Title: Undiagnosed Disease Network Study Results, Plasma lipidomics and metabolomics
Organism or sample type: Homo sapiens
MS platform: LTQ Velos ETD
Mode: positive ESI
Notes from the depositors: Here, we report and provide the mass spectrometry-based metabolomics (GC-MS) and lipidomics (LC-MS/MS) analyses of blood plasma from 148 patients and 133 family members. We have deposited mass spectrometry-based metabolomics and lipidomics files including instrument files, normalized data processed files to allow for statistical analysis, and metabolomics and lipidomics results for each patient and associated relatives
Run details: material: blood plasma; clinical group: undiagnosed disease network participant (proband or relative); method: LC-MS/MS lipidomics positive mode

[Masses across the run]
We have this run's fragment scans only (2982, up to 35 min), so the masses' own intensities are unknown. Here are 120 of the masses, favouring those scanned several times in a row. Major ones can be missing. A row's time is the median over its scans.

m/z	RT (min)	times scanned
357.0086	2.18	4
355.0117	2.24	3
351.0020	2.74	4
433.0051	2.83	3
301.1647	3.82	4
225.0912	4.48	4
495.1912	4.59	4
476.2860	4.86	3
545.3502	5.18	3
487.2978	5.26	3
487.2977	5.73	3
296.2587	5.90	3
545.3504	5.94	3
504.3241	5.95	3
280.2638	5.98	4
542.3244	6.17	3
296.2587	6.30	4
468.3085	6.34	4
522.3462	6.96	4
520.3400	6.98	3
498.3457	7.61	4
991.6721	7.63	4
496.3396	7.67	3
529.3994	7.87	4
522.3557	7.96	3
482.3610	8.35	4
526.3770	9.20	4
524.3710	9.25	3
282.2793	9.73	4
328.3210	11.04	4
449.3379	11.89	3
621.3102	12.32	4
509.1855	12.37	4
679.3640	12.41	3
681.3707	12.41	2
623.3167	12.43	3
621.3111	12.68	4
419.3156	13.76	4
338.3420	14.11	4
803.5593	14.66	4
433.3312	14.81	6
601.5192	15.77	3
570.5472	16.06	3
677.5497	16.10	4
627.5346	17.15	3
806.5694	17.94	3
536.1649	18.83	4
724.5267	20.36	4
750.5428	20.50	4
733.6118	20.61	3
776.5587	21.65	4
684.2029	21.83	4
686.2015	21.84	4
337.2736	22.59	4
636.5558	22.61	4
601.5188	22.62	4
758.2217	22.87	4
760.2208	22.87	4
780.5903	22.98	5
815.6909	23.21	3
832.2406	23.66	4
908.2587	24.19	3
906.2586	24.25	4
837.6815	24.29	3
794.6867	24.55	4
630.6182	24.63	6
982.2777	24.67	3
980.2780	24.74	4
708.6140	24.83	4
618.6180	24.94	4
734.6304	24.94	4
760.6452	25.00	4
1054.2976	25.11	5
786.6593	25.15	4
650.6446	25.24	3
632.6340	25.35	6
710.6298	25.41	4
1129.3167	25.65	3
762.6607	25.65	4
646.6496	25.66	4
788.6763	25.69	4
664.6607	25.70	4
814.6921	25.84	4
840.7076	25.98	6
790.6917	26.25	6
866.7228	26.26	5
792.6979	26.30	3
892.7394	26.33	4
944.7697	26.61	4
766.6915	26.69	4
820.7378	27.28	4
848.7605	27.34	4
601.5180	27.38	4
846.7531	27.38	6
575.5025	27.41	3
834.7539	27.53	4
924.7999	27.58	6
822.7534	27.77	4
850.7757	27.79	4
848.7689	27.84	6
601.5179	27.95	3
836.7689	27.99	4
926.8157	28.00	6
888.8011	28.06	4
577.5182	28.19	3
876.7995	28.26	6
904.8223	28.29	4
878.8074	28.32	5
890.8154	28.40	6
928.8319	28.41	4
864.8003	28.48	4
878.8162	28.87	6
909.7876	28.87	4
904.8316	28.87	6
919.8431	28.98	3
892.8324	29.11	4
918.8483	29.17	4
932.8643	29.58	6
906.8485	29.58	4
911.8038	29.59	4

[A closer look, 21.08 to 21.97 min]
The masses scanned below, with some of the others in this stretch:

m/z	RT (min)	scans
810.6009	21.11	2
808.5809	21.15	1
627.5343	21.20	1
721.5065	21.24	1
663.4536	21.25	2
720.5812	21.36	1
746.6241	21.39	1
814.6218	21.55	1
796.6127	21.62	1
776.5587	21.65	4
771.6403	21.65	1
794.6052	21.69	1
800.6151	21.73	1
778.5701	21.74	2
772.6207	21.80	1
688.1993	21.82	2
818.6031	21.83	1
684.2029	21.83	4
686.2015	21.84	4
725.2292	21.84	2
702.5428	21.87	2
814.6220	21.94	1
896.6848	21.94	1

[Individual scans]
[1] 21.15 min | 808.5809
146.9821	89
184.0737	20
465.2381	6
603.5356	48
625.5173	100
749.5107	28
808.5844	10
C44H84NNaO8P+; most likely C44H84NO8P as [M+Na]+. No structure assigned. Confidence 0.70.
Assigned peaks:
- 146.9821 = C2H5NaO4P+
- 465.2381 = C23H39NaO6P+
- 749.5107 = C41H75NaO8P+ (loss of C3H9N)
- 808.5844 = C44H84NNaO8P+ (precursor)

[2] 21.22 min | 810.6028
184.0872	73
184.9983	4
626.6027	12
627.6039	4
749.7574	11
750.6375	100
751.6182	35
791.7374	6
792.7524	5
Ion formula probably C46H85NO8P+. A better scan would help confirm this. Some main peaks are unassigned, so the spectrum may be mixed.

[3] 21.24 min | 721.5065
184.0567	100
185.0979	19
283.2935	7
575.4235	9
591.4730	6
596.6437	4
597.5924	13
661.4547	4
Ion formula probably C38H73O12+. A better scan would help confirm this.

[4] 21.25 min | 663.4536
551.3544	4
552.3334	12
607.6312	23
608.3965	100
Likely Tris(2,4-di-tert-butylphenyl)phosphate, CC(C)(C)c1ccc(OP(=O)(Oc2ccc(C(C)(C)C)cc2C(C)(C)C)Oc2ccc(C(C)(C)C)cc2C(C)(C)C)c(C(C)(C)C)c1 (C42H63O4P, [M+H]+). A better scan would help confirm this. Confidence 0.77.
Assigned peaks:
- 608.3965 = C38H57O4P+•
Chance of each structure for C42H63O4P [M+H]+:
- Tris(2,4-di-tert-butylphenyl)phosphate, CC(C)(C)c1ccc(OP(=O)(Oc2ccc(C(C)(C)C)cc2C(C)(C)C)Oc2ccc(C(C)(C)C)cc2C(C)(C)C)c(C(C)(C)C)c1 0.77
- none of these 0.23

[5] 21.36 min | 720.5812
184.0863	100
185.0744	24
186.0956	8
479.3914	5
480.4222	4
Ion formula probably C40H81NO7P+. The selected precursor is its M+2 isotope peak. Confidence 0.51.

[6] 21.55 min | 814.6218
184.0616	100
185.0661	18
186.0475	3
Ion formula probably C46H87NO8P+. The selected precursor is its M+2 isotope peak.

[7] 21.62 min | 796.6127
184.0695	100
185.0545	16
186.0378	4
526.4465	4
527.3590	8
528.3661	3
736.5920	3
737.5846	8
Ion formula probably C46H85NO7P+. The selected precursor is its M+2 isotope peak.

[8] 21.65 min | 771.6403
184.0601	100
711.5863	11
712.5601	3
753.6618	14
Ion formula probably C44H88N2O6P+. A better scan would help confirm this.

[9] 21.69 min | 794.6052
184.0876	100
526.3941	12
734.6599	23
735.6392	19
Ion formula probably C46H85NO7P+. Confidence 0.83. Likely class: Glycerophospholipids. A better scan would help confirm this.
Assigned peaks:
- 184.0876 = C13H12O+•

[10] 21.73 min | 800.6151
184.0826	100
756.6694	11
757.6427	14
Ion formula probably C45H87NO8P+. A better scan would help confirm this.

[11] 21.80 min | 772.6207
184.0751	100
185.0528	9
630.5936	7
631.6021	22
Ion formula probably C44H87NO7P+. A better scan would help confirm this. Confidence 0.83.
Assigned peaks:
- 184.0751 = C12H10NO+
- 630.5936 = C38H81NO3P+
- 631.6021 = C42H79O3+

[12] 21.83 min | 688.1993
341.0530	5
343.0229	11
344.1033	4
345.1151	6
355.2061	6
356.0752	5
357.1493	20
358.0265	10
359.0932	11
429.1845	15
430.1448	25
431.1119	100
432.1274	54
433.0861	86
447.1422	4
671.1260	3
Tentative formulas, best first: C34H35NNaO13+ 0.13. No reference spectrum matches.

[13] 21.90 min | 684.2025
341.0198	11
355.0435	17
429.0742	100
Likely siloxane background ion. A better scan would help confirm this. Confidence 0.93.

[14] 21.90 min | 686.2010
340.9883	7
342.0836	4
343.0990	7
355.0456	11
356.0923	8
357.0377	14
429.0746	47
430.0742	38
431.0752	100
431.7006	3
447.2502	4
Likely siloxane background ion. A better scan would help confirm this. Confidence 0.93.

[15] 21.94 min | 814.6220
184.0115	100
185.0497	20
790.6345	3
Ion formula C46H87NO8P+; adduct and structure open. The selected precursor is its M+2 isotope peak.

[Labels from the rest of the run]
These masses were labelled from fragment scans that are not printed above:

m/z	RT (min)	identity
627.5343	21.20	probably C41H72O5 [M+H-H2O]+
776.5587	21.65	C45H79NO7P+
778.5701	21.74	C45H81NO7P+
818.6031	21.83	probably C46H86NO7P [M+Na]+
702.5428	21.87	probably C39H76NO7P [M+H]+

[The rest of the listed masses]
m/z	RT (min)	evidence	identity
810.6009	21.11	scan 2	tentatively C46H85NO8P+ (the spectrum may be mixed)
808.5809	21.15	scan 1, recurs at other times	probably C44H84NO8P [M+Na]+ (perhaps background, or a peak's tail)
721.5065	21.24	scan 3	tentatively C38H73O12+
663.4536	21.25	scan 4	likely Tris(2,4-di-tert-butylphenyl)phosphate, C42H63O4P [M+H]+, usually a lab contaminant
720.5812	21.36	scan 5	perhaps an isotope peak of C40H81NO7P+
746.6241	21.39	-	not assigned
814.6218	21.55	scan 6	perhaps an isotope peak of C46H87NO8P+
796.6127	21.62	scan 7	perhaps an isotope peak of C46H85NO7P+
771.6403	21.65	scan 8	tentatively C44H88N2O6P+
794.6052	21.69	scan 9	tentatively C46H85NO7P+
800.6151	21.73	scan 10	tentatively C45H87NO8P+
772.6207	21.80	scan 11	tentatively C44H87NO7P+
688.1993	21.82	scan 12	not assigned
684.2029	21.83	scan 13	probably a siloxane background ion
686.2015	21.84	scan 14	probably a siloxane background ion
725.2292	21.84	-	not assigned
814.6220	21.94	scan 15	perhaps an isotope peak of C46H87NO8P+
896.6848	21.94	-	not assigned